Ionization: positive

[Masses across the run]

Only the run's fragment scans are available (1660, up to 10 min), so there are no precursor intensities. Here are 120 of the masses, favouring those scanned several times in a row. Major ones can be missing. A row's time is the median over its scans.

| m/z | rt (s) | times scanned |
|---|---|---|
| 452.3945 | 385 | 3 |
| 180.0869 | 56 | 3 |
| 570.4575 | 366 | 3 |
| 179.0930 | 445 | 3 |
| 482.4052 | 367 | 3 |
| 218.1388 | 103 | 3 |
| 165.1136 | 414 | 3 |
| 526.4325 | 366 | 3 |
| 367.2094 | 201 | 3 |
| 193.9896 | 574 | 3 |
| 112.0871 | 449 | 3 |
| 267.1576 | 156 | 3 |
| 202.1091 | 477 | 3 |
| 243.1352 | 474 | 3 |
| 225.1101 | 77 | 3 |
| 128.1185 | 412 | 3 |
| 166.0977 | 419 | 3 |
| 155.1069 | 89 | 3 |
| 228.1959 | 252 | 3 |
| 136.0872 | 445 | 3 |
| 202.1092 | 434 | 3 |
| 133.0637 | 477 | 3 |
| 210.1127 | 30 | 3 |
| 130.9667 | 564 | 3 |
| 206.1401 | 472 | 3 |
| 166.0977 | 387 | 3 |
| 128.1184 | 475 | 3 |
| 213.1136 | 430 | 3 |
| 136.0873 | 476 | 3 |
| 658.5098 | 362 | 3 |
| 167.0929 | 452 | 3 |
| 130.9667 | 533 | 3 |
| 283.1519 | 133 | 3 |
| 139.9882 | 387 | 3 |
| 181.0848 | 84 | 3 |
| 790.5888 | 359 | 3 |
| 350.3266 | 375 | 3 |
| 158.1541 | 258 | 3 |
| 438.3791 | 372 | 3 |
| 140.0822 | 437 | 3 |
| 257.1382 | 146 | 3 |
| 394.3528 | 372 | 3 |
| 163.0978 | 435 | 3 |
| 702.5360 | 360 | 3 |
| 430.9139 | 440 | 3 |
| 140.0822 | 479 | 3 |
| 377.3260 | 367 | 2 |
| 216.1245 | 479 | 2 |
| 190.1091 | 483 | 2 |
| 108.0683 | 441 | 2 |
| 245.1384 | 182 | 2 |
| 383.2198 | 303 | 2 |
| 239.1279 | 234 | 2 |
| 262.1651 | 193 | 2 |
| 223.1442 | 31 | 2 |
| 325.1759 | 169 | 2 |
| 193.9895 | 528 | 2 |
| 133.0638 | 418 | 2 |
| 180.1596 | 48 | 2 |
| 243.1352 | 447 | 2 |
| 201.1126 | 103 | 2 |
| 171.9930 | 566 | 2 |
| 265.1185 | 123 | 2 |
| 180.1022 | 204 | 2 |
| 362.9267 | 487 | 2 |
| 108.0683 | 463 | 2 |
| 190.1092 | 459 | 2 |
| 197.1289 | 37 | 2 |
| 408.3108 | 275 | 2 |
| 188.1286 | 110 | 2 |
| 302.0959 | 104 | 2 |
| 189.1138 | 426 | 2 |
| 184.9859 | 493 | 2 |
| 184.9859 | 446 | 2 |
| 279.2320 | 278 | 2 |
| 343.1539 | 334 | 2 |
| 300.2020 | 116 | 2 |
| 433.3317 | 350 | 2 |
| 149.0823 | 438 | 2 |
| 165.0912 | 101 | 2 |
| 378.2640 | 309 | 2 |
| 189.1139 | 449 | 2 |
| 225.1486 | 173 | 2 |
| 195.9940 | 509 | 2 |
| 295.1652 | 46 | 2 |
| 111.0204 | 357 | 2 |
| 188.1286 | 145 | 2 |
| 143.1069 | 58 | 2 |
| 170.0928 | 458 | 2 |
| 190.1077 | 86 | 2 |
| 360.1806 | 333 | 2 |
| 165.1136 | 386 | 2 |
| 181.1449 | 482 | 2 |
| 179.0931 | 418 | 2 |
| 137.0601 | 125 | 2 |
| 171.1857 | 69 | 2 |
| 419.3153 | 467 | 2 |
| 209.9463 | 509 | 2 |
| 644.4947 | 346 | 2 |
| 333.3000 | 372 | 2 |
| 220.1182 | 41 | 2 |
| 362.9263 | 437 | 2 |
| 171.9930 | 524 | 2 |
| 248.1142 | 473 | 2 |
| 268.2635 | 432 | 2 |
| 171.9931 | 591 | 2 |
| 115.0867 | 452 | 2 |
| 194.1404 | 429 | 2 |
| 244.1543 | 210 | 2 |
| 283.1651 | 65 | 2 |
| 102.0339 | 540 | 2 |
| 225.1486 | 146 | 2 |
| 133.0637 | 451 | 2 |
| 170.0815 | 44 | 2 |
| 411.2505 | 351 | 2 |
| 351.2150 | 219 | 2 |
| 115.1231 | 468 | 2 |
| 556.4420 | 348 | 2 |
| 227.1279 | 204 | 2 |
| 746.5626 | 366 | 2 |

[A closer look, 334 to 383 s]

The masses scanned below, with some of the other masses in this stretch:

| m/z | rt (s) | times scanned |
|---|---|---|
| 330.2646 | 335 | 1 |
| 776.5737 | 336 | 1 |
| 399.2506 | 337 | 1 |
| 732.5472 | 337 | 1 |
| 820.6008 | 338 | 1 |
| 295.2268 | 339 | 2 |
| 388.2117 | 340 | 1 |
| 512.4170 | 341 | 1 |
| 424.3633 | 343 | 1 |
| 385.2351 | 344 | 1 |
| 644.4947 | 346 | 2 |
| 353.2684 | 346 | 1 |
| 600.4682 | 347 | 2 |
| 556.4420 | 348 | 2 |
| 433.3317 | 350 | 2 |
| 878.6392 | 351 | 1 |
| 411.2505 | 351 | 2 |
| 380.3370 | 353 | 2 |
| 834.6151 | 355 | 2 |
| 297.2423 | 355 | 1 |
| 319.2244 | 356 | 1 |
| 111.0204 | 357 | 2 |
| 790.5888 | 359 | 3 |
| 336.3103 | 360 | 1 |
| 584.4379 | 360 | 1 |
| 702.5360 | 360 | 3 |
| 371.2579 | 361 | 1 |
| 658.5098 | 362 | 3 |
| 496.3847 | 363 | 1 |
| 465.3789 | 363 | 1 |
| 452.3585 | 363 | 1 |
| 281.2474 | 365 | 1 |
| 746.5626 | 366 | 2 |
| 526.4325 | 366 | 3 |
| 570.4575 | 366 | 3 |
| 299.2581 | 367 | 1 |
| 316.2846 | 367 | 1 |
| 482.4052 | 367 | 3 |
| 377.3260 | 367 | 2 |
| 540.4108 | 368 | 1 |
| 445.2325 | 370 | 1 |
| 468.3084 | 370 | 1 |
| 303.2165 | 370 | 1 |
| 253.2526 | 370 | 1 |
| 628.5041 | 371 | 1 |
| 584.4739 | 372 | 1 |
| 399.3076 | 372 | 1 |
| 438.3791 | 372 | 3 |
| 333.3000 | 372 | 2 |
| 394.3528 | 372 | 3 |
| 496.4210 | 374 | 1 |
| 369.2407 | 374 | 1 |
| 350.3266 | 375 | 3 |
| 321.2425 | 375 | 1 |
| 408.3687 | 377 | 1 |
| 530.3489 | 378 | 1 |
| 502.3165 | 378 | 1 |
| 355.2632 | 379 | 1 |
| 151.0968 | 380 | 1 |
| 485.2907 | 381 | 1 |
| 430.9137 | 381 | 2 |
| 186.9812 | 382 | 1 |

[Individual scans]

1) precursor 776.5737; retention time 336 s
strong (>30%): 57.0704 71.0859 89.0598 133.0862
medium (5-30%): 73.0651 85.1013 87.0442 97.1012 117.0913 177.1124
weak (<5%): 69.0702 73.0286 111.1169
Likely formula C38H78O14 ([M+NH4]+, ion C38H82NO14+). (p = 0.93). Class: Organooxygen compounds.
Candidates for C38H78O14 [M+NH4]+, with the chance of each:
  CCCCCCCCCCCCOCCOCCOCCOCCOCCOCCOCCOCCOCCOCCOCCOCCOCCO 0.47
  not listed 0.53
Peak formulas, by exact mass:
  m/z 57.0704 C4H9+
  m/z 69.0702 C5H9+
  m/z 71.0859 C5H11+
  m/z 73.0651 C4H9O+
  m/z 85.1013 C6H13+
  m/z 87.0442 C4H7O2+
  m/z 89.0598 C4H9O2+
  m/z 97.1012 C7H13+
  m/z 111.1169 C8H15+
  m/z 117.0913 C6H13O2+
  m/z 133.0862 C6H13O3+
  m/z 177.1124 C8H17O4+

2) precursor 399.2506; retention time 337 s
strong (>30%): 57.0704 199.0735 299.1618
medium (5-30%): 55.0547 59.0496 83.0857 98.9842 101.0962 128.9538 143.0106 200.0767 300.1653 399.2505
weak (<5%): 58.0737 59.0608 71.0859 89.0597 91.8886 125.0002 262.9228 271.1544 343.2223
[M+H]+ of C18H39O7P: Tri(butoxyethyl)phosphate, CCCCOCCOP(=O)(OCCOCCCC)OCCOCCCC. (p = 0.95). Class: Organic phosphoric acids and derivatives.
Candidates for C18H39O7P [M+H]+, with the chance of each:
  Tri(butoxyethyl)phosphate, CCCCOCCOP(=O)(OCCOCCCC)OCCOCCCC 0.95
  not listed 0.05
Peak formulas, by exact mass:
  m/z 55.0547 C4H7+
  m/z 57.0704 C4H9+ (piece *CCCC)
  m/z 59.0496 C3H7O+
  m/z 83.0857 C6H11+
  m/z 89.0597 C4H9O2+
  m/z 98.9842 H4O4P+
  m/z 101.0962 C6H13O+ (piece *CCOCCCC)
  m/z 143.0106 C2H8O5P+
  m/z 199.0735 C6H16O5P+
  m/z 299.1618 C12H28O6P+ (piece *OP(=O)(OCCOCCCC)OCCOCCCC)
  m/z 399.2505 precursor

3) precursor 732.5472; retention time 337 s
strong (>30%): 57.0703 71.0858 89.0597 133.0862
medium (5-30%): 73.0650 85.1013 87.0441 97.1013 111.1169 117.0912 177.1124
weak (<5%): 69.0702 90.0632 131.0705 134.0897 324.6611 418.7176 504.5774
Likely formula C36H74O13 ([M+NH4]+, ion C36H78NO13+). (p = 0.91). Class: Organooxygen compounds.
Candidates for C36H74O13 [M+NH4]+, with the chance of each:
  CCCCCCCCCCCCOCCOCCOCCOCCOCCOCCOCCOCCOCCOCCOCCOCCO 0.46
  not listed 0.54
Peak formulas, by exact mass:
  m/z 57.0703 C4H9+
  m/z 71.0858 C5H11+
  m/z 73.0650 C4H9O+
  m/z 85.1013 C6H13+
  m/z 87.0441 C4H7O2+
  m/z 89.0597 C4H9O2+
  m/z 97.1013 C7H13+
  m/z 111.1169 C8H15+
  m/z 117.0912 C6H13O2+
  m/z 133.0862 C6H13O3+
  m/z 177.1124 C8H17O4+

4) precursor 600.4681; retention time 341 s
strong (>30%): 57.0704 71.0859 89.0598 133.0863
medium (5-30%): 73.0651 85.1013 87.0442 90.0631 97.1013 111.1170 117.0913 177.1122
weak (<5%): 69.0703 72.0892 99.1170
[M+NH4]+, C30H62O10, C(CCCCCC)CCCCCOCCOCCOCCOCCOCCOCCOCCOCCOCCO, Polidocanol [level 2] Chain, branch and double-bond positions are not determined. (Organic oxygen compounds / Organooxygen compounds).
Peak formulas, by exact mass:
  m/z 57.0704 C4H9+
  m/z 69.0703 C5H9+
  m/z 71.0859 C5H11+
  m/z 73.0651 C4H9O+
  m/z 85.1013 C6H13+
  m/z 87.0442 C4H7O2+
  m/z 89.0598 C4H9O2+
  m/z 97.1013 C7H13+
  m/z 99.1170 C7H15+
  m/z 111.1170 C8H15+
  m/z 117.0913 C6H13O2+
  m/z 133.0863 C6H13O3+
  m/z 177.1122 C8H17O4+

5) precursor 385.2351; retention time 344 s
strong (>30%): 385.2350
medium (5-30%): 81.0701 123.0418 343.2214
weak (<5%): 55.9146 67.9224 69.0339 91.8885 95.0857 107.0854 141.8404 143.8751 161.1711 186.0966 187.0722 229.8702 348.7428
Best ion formula, uncertain: C22H34NaO4+.

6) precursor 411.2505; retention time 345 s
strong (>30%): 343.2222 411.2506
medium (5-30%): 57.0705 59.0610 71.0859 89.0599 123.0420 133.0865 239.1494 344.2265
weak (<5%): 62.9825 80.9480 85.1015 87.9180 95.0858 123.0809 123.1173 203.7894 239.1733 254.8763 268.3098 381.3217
Small ions: 133.0865 C6H13O3+, 89.0599 C4H9O2+, 71.0859 C5H11+, 59.0610 C2H7N2+, 57.0705 C4H9+. Commonly read as 89.0599 (polyethylene glycol unit), though other structures fit.

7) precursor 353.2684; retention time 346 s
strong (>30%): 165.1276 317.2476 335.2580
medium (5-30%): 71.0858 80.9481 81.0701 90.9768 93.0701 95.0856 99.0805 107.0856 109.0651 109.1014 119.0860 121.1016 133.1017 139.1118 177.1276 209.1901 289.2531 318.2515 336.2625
Ion formula C21H37O4+; adduct and structure open. (p = 1.00).
Peak formulas, by exact mass:
  m/z 71.0858 C5H11+
  m/z 81.0701 C6H9+
  m/z 93.0701 C7H9+
  m/z 95.0856 C7H11+
  m/z 99.0805 C6H11O+
  m/z 107.0856 C8H11+
  m/z 109.0651 C7H9O+
  m/z 109.1014 C8H13+
  m/z 119.0860 C9H11+
  m/z 121.1016 C9H13+
  m/z 133.1017 C10H13+
  m/z 139.1118 C9H15O+
  m/z 165.1276 C11H17O+
  m/z 177.1276 C12H17O+
  m/z 209.1901 C14H25O+
  m/z 289.2531 C20H33O+ (loss of CH2O2 + H2O)
  m/z 317.2476 C21H33O2+ (loss of 2 H2O)
  m/z 335.2580 C21H35O3+ (loss of H2O)

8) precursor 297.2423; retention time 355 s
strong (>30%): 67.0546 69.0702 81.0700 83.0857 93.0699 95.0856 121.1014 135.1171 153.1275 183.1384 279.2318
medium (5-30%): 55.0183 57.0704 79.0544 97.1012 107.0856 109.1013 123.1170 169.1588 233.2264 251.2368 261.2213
Ion formula C18H33O3+; adduct and structure open. (p = 1.00).
Peak formulas, by exact mass:
  m/z 55.0183 C3H3O+
  m/z 57.0704 C4H9+
  m/z 67.0546 C5H7+
  m/z 69.0702 C5H9+
  m/z 79.0544 C6H7+
  m/z 81.0700 C6H9+
  m/z 83.0857 C6H11+
  m/z 93.0699 C7H9+
  m/z 95.0856 C7H11+
  m/z 97.1012 C7H13+
  m/z 107.0856 C8H11+
  m/z 109.1013 C8H13+
  m/z 121.1014 C9H13+
  m/z 123.1170 C9H15+
  m/z 135.1171 C10H15+
  m/z 153.1275 C10H17O+
  m/z 169.1588 C11H21O+
  m/z 183.1384 C11H19O2+
  m/z 233.2264 C17H29+ (loss of CH2O2 + H2O)
  m/z 251.2368 C17H31O+ (loss of CH2O2)
  m/z 261.2213 C18H29O+ (loss of 2 H2O)
  m/z 279.2318 C18H31O2+ (loss of H2O)

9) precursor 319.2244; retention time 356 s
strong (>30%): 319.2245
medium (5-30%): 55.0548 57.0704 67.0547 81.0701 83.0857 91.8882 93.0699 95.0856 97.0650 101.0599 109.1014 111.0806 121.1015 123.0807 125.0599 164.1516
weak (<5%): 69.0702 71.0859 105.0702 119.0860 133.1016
Ion formula C18H32NaO3+; adduct and structure open. This ion alone may not settle the call. (p = 0.92).
Peak formulas, by exact mass:
  m/z 55.0548 C4H7+
  m/z 57.0704 C4H9+
  m/z 67.0547 C5H7+
  m/z 69.0702 C5H9+
  m/z 71.0859 C5H11+
  m/z 81.0701 C6H9+
  m/z 83.0857 C6H11+
  m/z 93.0699 C7H9+
  m/z 95.0856 C7H11+
  m/z 97.0650 C6H9O+
  m/z 101.0599 C5H9O2+
  m/z 105.0702 C8H9+
  m/z 109.1014 C8H13+
  m/z 111.0806 C7H11O+
  m/z 119.0860 C9H11+
  m/z 121.1015 C9H13+
  m/z 123.0807 C8H11O+
  m/z 125.0599 C7H9O2+
  m/z 133.1016 C10H13+
  m/z 319.2245 precursor

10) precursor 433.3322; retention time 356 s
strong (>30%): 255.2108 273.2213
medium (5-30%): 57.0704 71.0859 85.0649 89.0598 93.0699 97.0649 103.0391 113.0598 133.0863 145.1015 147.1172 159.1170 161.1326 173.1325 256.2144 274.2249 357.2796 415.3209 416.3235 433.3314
Likely formula C27H44O4 ([M+H]+, ion C27H45O4+). (p = 0.95).
Peak formulas, by exact mass:
  m/z 57.0704 C4H9+
  m/z 71.0859 C5H11+
  m/z 85.0649 C5H9O+
  m/z 93.0699 C7H9+
  m/z 97.0649 C6H9O+
  m/z 103.0391 C4H7O3+
  m/z 113.0598 C6H9O2+
  m/z 145.1015 C11H13+
  m/z 147.1172 C11H15+
  m/z 159.1170 C12H15+
  m/z 161.1326 C12H17+
  m/z 173.1325 C13H17+
  m/z 255.2108 C19H27+
  m/z 273.2213 C19H29O+
  m/z 357.2796 C24H37O2+ (loss of C3H8O2)
  m/z 415.3209 C27H43O3+ (loss of H2O)
  m/z 433.3314 precursor

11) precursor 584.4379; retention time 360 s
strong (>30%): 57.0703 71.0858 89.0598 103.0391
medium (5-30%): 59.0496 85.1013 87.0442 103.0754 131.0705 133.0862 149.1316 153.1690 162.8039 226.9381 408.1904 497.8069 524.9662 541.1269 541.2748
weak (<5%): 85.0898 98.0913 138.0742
Likely formula C29H58O10 ([M+NH4]+, ion C29H62NO10+). (p = 0.95). Class: Carboxylic acids and derivatives.
Candidates for C29H58O10 [M+NH4]+, with the chance of each:
  CCCCCCCCCCCCCOCCOCCOCCOCCOCCOCCOCCOCC(=O)O 0.50
  not listed 0.50
Peak formulas, by exact mass:
  m/z 57.0703 C4H9+
  m/z 59.0496 C3H7O+
  m/z 71.0858 C5H11+
  m/z 85.1013 C6H13+
  m/z 87.0442 C4H7O2+
  m/z 89.0598 C4H9O2+
  m/z 103.0391 C4H7O3+
  m/z 103.0754 C5H11O2+
  m/z 131.0705 C6H11O3+
  m/z 133.0862 C6H13O3+

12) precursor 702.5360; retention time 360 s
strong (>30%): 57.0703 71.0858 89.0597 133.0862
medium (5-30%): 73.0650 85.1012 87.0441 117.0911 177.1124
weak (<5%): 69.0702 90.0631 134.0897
Likely formula C35H72O12 ([M+NH4]+, ion C35H76NO12+). (p = 0.96). Class: Organooxygen compounds.
Peak formulas, by exact mass:
  m/z 57.0703 C4H9+
  m/z 71.0858 C5H11+
  m/z 73.0650 C4H9O+
  m/z 85.1012 C6H13+
  m/z 87.0441 C4H7O2+
  m/z 89.0597 C4H9O2+
  m/z 117.0911 C6H13O2+
  m/z 133.0862 C6H13O3+
  m/z 177.1124 C8H17O4+

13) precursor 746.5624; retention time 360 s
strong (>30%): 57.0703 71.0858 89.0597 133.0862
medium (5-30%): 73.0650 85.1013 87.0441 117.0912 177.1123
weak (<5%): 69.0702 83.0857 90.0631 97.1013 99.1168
Likely formula C37H76O13 ([M+NH4]+, ion C37H80NO13+). (p = 0.98). Class: Organooxygen compounds.
Peak formulas, by exact mass:
  m/z 57.0703 C4H9+
  m/z 69.0702 C5H9+
  m/z 71.0858 C5H11+
  m/z 73.0650 C4H9O+
  m/z 85.1013 C6H13+
  m/z 87.0441 C4H7O2+
  m/z 89.0597 C4H9O2+
  m/z 117.0912 C6H13O2+
  m/z 133.0862 C6H13O3+
  m/z 177.1123 C8H17O4+

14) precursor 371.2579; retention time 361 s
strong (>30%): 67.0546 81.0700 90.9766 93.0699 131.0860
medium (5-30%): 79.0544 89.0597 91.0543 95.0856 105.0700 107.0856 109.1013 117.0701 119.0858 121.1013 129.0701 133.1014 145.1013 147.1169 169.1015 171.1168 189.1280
Best ion formula, uncertain: C24H35O3+. (p = 0.61).
Peak formulas, by exact mass:
  m/z 67.0546 C5H7+
  m/z 79.0544 C6H7+
  m/z 81.0700 C6H9+
  m/z 91.0543 C7H7+
  m/z 93.0699 C7H9+
  m/z 95.0856 C7H11+
  m/z 105.0700 C8H9+
  m/z 107.0856 C8H11+
  m/z 109.1013 C8H13+
  m/z 117.0701 C9H9+
  m/z 119.0858 C9H11+
  m/z 121.1013 C9H13+
  m/z 129.0701 C10H9+
  m/z 131.0860 C10H11+
  m/z 133.1014 C10H13+
  m/z 145.1013 C11H13+
  m/z 147.1169 C11H15+
  m/z 169.1015 C13H13+
  m/z 171.1168 C13H15+
  m/z 189.1280 C13H17O+

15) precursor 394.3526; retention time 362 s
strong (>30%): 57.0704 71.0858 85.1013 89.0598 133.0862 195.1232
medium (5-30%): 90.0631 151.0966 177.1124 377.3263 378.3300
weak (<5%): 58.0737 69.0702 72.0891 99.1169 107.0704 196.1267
Likely formula C21H44O5 ([M+NH4]+, ion C21H48NO5+). (p = 0.99). Class: Organooxygen compounds.
Peak formulas, by exact mass:
  m/z 57.0704 C4H9+
  m/z 71.0858 C5H11+
  m/z 85.1013 C6H13+
  m/z 107.0704 C4H11O3+
  m/z 151.0966 C6H15O4+
  m/z 195.1232 C8H19O5+
  m/z 377.3263 C21H45O5+ (loss of NH3)

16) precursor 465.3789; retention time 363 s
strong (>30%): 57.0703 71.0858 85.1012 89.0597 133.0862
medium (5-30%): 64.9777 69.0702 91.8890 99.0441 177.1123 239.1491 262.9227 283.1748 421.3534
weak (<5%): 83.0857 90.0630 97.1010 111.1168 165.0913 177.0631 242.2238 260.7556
Likely formula C25H52O7 ([M+H]+, ion C25H53O7+). (p = 0.95). Class: Organooxygen compounds.
Peak formulas, by exact mass:
  m/z 57.0703 C4H9+
  m/z 69.0702 C5H9+
  m/z 71.0858 C5H11+
  m/z 83.0857 C6H11+
  m/z 85.1012 C6H13+
  m/z 97.1010 C7H13+
  m/z 99.0441 C5H7O2+
  m/z 165.0913 C10H13O2+
  m/z 239.1491 C10H23O6+
  m/z 283.1748 C12H27O7+
  m/z 421.3534 C23H49O6+ (loss of C2H4O)

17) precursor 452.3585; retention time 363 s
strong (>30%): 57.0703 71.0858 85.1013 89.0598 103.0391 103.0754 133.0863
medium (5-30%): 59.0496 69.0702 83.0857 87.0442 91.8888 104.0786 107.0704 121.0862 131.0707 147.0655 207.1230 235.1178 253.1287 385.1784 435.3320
Likely formula C23H46O7 ([M+NH4]+, ion C23H50NO7+). (p = 0.98). Class: Carboxylic acids and derivatives.
Peak formulas, by exact mass:
  m/z 57.0703 C4H9+
  m/z 59.0496 C3H7O+
  m/z 69.0702 C5H9+
  m/z 71.0858 C5H11+
  m/z 83.0857 C6H11+
  m/z 85.1013 C6H13+
  m/z 87.0442 C4H7O2+
  m/z 89.0598 C4H9O2+
  m/z 103.0391 C4H7O3+
  m/z 103.0754 C5H11O2+
  m/z 107.0704 C4H11O3+
  m/z 121.0862 C5H13O3+
  m/z 131.0707 C6H11O3+
  m/z 133.0863 C6H13O3+
  m/z 147.0655 C6H11O4+
  m/z 207.1230 C9H19O5+
  m/z 235.1178 C10H19O6+
  m/z 253.1287 C10H21O7+
  m/z 435.3320 C23H47O7+ (loss of NH3)

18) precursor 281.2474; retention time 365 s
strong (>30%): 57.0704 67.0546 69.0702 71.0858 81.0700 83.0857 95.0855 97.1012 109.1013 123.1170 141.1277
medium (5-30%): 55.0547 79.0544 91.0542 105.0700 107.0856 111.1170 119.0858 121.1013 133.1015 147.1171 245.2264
Ion formula C18H33O2+; adduct and structure open. (p = 1.00). Class: Fatty Acyls.
Peak formulas, by exact mass:
  m/z 55.0547 C4H7+
  m/z 57.0704 C4H9+
  m/z 67.0546 C5H7+
  m/z 69.0702 C5H9+
  m/z 71.0858 C5H11+
  m/z 79.0544 C6H7+
  m/z 81.0700 C6H9+
  m/z 83.0857 C6H11+
  m/z 91.0542 C7H7+
  m/z 95.0855 C7H11+
  m/z 97.1012 C7H13+
  m/z 105.0700 C8H9+
  m/z 107.0856 C8H11+
  m/z 109.1013 C8H13+
  m/z 111.1170 C8H15+
  m/z 119.0858 C9H11+
  m/z 121.1013 C9H13+
  m/z 123.1170 C9H15+
  m/z 133.1015 C10H13+
  m/z 141.1277 C9H17O+
  m/z 147.1171 C11H15+
  m/z 245.2264 C18H29+ (loss of 2 H2O)

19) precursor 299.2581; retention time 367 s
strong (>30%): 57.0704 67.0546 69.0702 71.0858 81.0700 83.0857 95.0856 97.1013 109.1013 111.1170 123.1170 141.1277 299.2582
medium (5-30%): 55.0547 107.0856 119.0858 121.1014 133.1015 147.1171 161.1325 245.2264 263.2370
Ion formula C18H35O3+; adduct and structure open. (p = 1.00). Class: Fatty Acyls.
Peak formulas, by exact mass:
  m/z 55.0547 C4H7+
  m/z 57.0704 C4H9+
  m/z 67.0546 C5H7+
  m/z 69.0702 C5H9+
  m/z 71.0858 C5H11+
  m/z 81.0700 C6H9+
  m/z 83.0857 C6H11+
  m/z 95.0856 C7H11+
  m/z 97.1013 C7H13+
  m/z 107.0856 C8H11+
  m/z 109.1013 C8H13+
  m/z 111.1170 C8H15+
  m/z 119.0858 C9H11+
  m/z 121.1014 C9H13+
  m/z 123.1170 C9H15+
  m/z 133.1015 C10H13+
  m/z 141.1277 C9H17O+
  m/z 147.1171 C11H15+
  m/z 161.1325 C12H17+
  m/z 245.2264 C18H29+ (loss of 3 H2O)
  m/z 263.2370 C18H31O+ (loss of 2 H2O)
  m/z 299.2582 precursor

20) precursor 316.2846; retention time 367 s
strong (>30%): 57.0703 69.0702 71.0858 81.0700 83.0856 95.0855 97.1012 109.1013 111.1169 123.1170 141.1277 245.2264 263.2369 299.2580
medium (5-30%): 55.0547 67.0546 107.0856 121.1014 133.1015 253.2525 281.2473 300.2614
Level 3: related to the [M+NH4]+ ion of Neodihydroprotolichesterinic acid, CC1C(=O)OC(CCCCCCCCCC(C)(C)C)C1C(=O)O, with -CO (-27.9949 Da). Ion C18H38NO3+, neutral C18H34O3. The scaffold is a hypothesis.
Peak formulas, by exact mass:
  m/z 55.0547 C4H7+
  m/z 57.0703 C4H9+
  m/z 67.0546 C5H7+
  m/z 69.0702 C5H9+
  m/z 71.0858 C5H11+
  m/z 81.0700 C6H9+
  m/z 83.0856 C6H11+
  m/z 95.0855 C7H11+
  m/z 97.1012 C7H13+
  m/z 107.0856 C8H11+
  m/z 109.1013 C8H13+
  m/z 111.1169 C8H15+
  m/z 121.1014 C9H13+
  m/z 123.1170 C9H15+
  m/z 133.1015 C10H13+
  m/z 245.2264 C18H29+
  m/z 253.2525 C17H33O+ (loss of CH5NO2)
  m/z 263.2369 C18H31O+ (loss of 2 H2O + NH3)
  m/z 281.2473 C18H33O2+ (loss of H2O + NH3)
  m/z 299.2580 C18H35O3+ (loss of NH3)

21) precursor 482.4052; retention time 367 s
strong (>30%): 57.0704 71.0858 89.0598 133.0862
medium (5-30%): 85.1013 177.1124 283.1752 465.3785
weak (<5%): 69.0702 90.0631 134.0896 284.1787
Comes out with scan 16, and together they fit one molecule, C25H52O7, as [M+H]+ there and [M+NH4]+ here. The ion is then C25H56NO7+.
Peak formulas, by exact mass:
  m/z 57.0704 C4H9+
  m/z 71.0858 C5H11+
  m/z 85.1013 C6H13+
  m/z 283.1752 C12H27O7+
  m/z 465.3785 C25H53O7+ (loss of NH3)

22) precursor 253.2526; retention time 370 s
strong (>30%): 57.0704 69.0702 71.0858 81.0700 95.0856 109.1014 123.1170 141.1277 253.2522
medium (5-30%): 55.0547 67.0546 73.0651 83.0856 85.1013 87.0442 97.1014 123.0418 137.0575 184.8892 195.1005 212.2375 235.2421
Ion formula C17H33O+; adduct and structure open. (p = 1.00). Class: Fatty Acyls.
Peak formulas, by exact mass:
  m/z 55.0547 C4H7+
  m/z 57.0704 C4H9+
  m/z 67.0546 C5H7+
  m/z 69.0702 C5H9+
  m/z 71.0858 C5H11+
  m/z 73.0651 C4H9O+
  m/z 81.0700 C6H9+
  m/z 83.0856 C6H11+
  m/z 85.1013 C6H13+
  m/z 95.0856 C7H11+
  m/z 97.1014 C7H13+
  m/z 109.1014 C8H13+
  m/z 123.1170 C9H15+
  m/z 141.1277 C9H17O+
  m/z 235.2421 C17H31+ (loss of H2O)
  m/z 253.2522 precursor

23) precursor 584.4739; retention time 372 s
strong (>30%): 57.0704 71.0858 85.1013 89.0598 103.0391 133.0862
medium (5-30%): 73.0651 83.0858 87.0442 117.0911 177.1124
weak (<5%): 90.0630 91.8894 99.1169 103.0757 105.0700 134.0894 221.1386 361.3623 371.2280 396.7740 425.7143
Likely formula C30H62O9 ([M+NH4]+, ion C30H66NO9+). (p = 0.98). Class: Organooxygen compounds.
Candidates for C30H62O9 [M+NH4]+, with the chance of each:
  CCCCCCCCCCCCCCOCCOCCOCCOCCOCCOCCOCCOCCO 0.50
  not listed 0.50
Peak formulas, by exact mass:
  m/z 57.0704 C4H9+
  m/z 71.0858 C5H11+
  m/z 73.0651 C4H9O+
  m/z 83.0858 C6H11+
  m/z 85.1013 C6H13+
  m/z 87.0442 C4H7O2+
  m/z 89.0598 C4H9O2+
  m/z 99.1169 C7H15+
  m/z 103.0391 C4H7O3+
  m/z 105.0700 C8H9+
  m/z 117.0911 C6H13O2+
  m/z 133.0862 C6H13O3+
  m/z 177.1124 C8H17O4+
  m/z 221.1386 C10H21O5+
  m/z 371.2280 C16H35O9+

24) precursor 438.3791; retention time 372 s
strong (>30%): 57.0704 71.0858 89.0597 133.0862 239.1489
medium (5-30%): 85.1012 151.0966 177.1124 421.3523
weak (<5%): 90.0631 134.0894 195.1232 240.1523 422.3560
Likely formula C23H48O6 ([M+NH4]+, ion C23H52NO6+). (p = 0.99). Class: Organooxygen compounds.
Peak formulas, by exact mass:
  m/z 57.0704 C4H9+
  m/z 71.0858 C5H11+
  m/z 85.1012 C6H13+
  m/z 151.0966 C6H15O4+
  m/z 195.1232 C8H19O5+
  m/z 239.1489 C10H23O6+
  m/z 421.3523 C23H49O6+ (loss of NH3)

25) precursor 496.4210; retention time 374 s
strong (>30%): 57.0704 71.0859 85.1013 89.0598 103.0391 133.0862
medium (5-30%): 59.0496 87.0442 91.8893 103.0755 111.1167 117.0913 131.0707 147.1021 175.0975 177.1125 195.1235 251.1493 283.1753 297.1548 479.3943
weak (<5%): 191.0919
Likely formula C26H54O7 ([M+NH4]+, ion C26H58NO7+). (p = 0.98). Class: Organooxygen compounds.
Candidates for C26H54O7 [M+NH4]+, with the chance of each:
  3,6,9,12,15,18-Hexaoxadotriacontan-1-ol, CCCCCCCCCCCCCCOCCOCCOCCOCCOCCOCCO 0.48
  not listed 0.52
Peak formulas, by exact mass:
  m/z 57.0704 C4H9+
  m/z 59.0496 C3H7O+
  m/z 71.0859 C5H11+
  m/z 85.1013 C6H13+
  m/z 87.0442 C4H7O2+
  m/z 103.0391 C4H7O3+
  m/z 103.0755 C5H11O2+
  m/z 111.1167 C8H15+
  m/z 117.0913 C6H13O2+
  m/z 131.0707 C6H11O3+
  m/z 147.1021 C7H15O3+
  m/z 175.0975 C8H15O4+
  m/z 191.0919 C8H15O5+
  m/z 195.1235 C8H19O5+
  m/z 251.1493 C11H23O6+
  m/z 283.1753 C12H27O7+
  m/z 479.3943 C26H55O7+ (loss of NH3)

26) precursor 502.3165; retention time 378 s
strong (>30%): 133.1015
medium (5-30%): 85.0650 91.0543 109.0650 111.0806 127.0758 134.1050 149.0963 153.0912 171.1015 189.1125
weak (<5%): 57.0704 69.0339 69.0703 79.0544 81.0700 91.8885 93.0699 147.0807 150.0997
[M+NH4]+ of C29H40O6; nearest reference CCCc1ccc(C2OC(C(O)CO)C3OC(c4ccc(CCC)cc4)OC(CCC)C3O2)cc1, or a close isomer. Belongs to Benzenoids > Benzene and substituted derivatives.
Peak formulas, by exact mass:
  m/z 79.0544 C6H7+
  m/z 85.0650 C5H9O+
  m/z 91.0543 C7H7+
  m/z 109.0650 C7H9O+
  m/z 133.1015 C10H13+
  m/z 147.0807 C10H11O+
  m/z 149.0963 C10H13O+
  m/z 153.0912 C9H13O2+
  m/z 171.1015 C9H15O3+
  m/z 189.1125 C9H17O4+

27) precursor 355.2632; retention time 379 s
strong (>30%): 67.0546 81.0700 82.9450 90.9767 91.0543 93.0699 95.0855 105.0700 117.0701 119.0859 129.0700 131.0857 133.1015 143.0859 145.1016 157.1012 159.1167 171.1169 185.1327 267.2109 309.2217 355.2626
Best ion formula, uncertain: C24H35O2+. (p = 0.86).
Peak formulas, by exact mass:
  m/z 67.0546 C5H7+
  m/z 81.0700 C6H9+
  m/z 91.0543 C7H7+
  m/z 93.0699 C7H9+
  m/z 95.0855 C7H11+
  m/z 105.0700 C8H9+
  m/z 117.0701 C9H9+
  m/z 119.0859 C9H11+
  m/z 129.0700 C10H9+
  m/z 131.0857 C10H11+
  m/z 133.1015 C10H13+
  m/z 143.0859 C11H11+
  m/z 145.1016 C11H13+
  m/z 157.1012 C12H13+
  m/z 159.1167 C12H15+
  m/z 171.1169 C13H15+
  m/z 185.1327 C14H17+
  m/z 267.2109 C20H27+ (loss of C4H8O2)
  m/z 309.2217 C22H29O+ (loss of C2H6O)
  m/z 355.2626 precursor

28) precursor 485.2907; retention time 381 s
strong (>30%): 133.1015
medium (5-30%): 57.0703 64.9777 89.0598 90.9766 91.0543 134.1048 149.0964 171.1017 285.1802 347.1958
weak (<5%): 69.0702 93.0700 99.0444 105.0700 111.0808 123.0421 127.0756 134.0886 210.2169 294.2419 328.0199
Elutes with scan 26, and the two masses fit one molecule, C29H40O6, as [M+NH4]+ there and [M+H]+ here. [M+H]+ of C29H40O6; best candidate, uncertain: CCCc1ccc(C2OC(C(O)CO)C3OC(c4ccc(CCC)cc4)OC(CCC)C3O2)cc1. (p = 0.68). Class: Benzene and substituted derivatives.
Candidates for C29H40O6 [M+H]+, with the chance of each:
  CCCc1ccc(C2OC(C(O)CO)C3OC(c4ccc(CCC)cc4)OC(CCC)C3O2)cc1 0.68
  not listed 0.32
Peak formulas, by exact mass:
  m/z 57.0703 C4H9+
  m/z 91.0543 C7H7+
  m/z 93.0700 C7H9+
  m/z 105.0700 C8H9+
  m/z 111.0808 C7H11O+
  m/z 127.0756 C7H11O2+
  m/z 133.1015 C10H13+
  m/z 149.0964 C10H13O+
  m/z 171.1017 C9H15O3+

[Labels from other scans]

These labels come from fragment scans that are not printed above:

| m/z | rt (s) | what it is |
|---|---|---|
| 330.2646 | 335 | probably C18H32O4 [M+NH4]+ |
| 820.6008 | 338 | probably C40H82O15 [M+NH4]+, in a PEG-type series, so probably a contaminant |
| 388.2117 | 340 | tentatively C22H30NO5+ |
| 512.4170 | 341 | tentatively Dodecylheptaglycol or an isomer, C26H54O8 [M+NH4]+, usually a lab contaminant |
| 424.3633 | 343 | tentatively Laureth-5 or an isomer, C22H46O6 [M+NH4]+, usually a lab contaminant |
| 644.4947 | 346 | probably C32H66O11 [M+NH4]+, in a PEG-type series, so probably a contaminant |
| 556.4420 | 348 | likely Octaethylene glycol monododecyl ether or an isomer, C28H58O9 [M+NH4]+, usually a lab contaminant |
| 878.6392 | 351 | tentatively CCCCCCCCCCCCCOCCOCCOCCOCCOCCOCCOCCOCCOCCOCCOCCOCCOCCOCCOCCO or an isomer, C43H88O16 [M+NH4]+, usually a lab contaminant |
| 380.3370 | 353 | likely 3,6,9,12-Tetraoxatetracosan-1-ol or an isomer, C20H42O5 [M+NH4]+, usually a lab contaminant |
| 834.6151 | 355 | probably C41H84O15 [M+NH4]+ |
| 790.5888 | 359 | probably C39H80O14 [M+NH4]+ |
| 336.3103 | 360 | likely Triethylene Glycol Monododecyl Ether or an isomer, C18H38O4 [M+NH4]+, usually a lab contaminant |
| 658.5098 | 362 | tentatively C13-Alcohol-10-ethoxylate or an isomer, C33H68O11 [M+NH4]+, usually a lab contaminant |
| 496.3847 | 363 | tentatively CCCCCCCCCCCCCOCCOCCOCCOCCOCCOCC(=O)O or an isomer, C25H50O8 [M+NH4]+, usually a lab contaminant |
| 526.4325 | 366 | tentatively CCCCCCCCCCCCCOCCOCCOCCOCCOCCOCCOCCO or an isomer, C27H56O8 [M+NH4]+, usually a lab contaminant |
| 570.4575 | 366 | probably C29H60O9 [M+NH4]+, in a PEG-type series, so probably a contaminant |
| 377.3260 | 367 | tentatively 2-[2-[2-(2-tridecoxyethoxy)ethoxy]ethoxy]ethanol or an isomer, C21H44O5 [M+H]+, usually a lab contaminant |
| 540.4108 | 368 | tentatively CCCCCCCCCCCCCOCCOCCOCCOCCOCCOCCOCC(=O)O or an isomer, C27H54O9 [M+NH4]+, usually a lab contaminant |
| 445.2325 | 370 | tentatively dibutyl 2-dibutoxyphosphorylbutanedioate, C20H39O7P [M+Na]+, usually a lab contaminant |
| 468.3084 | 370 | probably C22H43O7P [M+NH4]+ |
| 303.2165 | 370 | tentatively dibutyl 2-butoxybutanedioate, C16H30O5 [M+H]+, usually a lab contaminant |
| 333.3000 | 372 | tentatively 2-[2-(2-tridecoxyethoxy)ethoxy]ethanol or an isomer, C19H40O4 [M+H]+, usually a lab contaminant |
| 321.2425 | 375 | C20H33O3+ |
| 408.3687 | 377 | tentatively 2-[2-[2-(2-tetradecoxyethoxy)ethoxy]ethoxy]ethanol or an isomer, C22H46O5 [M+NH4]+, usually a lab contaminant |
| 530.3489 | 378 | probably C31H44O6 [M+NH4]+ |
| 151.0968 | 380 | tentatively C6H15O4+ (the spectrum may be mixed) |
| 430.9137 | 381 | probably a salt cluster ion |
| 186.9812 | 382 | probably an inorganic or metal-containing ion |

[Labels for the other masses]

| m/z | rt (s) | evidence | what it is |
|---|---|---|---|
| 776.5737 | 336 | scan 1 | probably C38H78O14 [M+NH4]+, in a PEG-type series, so probably a contaminant |
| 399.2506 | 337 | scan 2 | Tri(butoxyethyl)phosphate, C18H39O7P [M+H]+, usually a lab contaminant |
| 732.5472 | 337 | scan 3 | probably C36H74O13 [M+NH4]+, in a PEG-type series, so probably a contaminant |
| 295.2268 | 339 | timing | probably [M+H-H2O]+ of the molecule that gives 330.2646 (C18H32O4) |
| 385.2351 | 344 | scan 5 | tentatively C22H34NaO4+ |
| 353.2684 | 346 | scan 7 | C21H37O4+ |
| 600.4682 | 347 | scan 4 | putatively Polidocanol or an isomer, C30H62O10 [M+NH4]+, usually a lab contaminant |
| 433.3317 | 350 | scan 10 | probably C27H44O4 [M+H]+ |
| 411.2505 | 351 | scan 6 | unassigned |
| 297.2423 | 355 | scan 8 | C18H33O3+ |
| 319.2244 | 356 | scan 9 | probably C18H32NaO3+ |
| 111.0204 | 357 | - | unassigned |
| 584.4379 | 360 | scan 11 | probably C29H58O10 [M+NH4]+ |
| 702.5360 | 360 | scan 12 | probably C35H72O12 [M+NH4]+ |
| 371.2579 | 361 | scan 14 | tentatively C24H35O3+ |
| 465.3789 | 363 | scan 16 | probably C25H52O7 [M+H]+ |
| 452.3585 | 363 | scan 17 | probably C23H46O7 [M+NH4]+ |
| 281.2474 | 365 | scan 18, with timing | probably [M+H-H2O]+ of the molecule that gives 316.2846 (C18H34O3) |
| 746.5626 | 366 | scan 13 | probably C37H76O13 [M+NH4]+ |
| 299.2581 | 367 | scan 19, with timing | probably [M+H]+ of the molecule that gives 316.2846 (C18H34O3) |
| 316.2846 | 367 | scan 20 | probably C18H34O3 [M+NH4]+ |
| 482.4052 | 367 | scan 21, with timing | probably [M+NH4]+ of the molecule that gives 465.3789 (C25H52O7) |
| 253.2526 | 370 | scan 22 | C17H33O+ |
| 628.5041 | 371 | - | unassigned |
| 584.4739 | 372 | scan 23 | probably C30H62O9 [M+NH4]+ |
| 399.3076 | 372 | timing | probably [M+Na]+ of the molecule that gives 377.3260 (C21H44O5), usually a lab contaminant |
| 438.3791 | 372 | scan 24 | probably C23H48O6 [M+NH4]+, in a PEG-type series, so probably a contaminant |
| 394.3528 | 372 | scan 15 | probably C21H44O5 [M+NH4]+, in a PEG-type series, so probably a contaminant |
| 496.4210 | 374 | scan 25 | probably C26H54O7 [M+NH4]+, in a PEG-type series, so probably a contaminant |
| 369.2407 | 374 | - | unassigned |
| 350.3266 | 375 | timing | probably [M+NH4]+ of the molecule that gives 333.3000 (tentatively 2-[2-(2-tridecoxyethoxy)ethoxy]ethanol or an isomer), usually a lab contaminant |
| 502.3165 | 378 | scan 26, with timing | probably [M+NH4]+ of the molecule that gives 485.2907 (C29H40O6) |
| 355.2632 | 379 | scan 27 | tentatively C24H35O2+ |
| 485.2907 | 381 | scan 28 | tentatively CCCc1ccc(C2OC(C(O)CO)C3OC(c4ccc(CCC)cc4)OC(CCC)C3O2)cc1, C29H40O6 [M+H]+ |

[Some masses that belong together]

- At 335 s, 2 masses probably come from one molecule, C18H32O4: 330.2646 [M+NH4]+ and 295.2268 [M+H-H2O]+.
- At 363 s, 2 masses probably come from one molecule, C25H52O7: 465.3789 [M+H]+ and 482.4052 [M+NH4]+.
- At 367 s, 3 masses probably come from one molecule, C18H34O3: 316.2846 [M+NH4]+, 299.2581 [M+H]+ and 281.2474 [M+H-H2O]+.
- At 367 s, 2 masses probably come from one molecule, tentatively 2-[2-[2-(2-tridecoxyethoxy)ethoxy]ethoxy]ethanol or an isomer (C21H44O5), usually a lab contaminant: 377.3260 [M+H]+ and 399.3076 [M+Na]+.
- At 372 s, 2 masses probably come from one molecule, tentatively 2-[2-(2-tridecoxyethoxy)ethoxy]ethanol or an isomer (C19H40O4), usually a lab contaminant: 333.3000 [M+H]+ and 350.3266 [M+NH4]+.
- At 381 s, 2 masses probably come from one molecule, tentatively CCCc1ccc(C2OC(C(O)CO)C3OC(c4ccc(CCC)cc4)OC(CCC)C3O2)cc1 (C29H40O6): 485.2907 [M+H]+ and 502.3165 [M+NH4]+.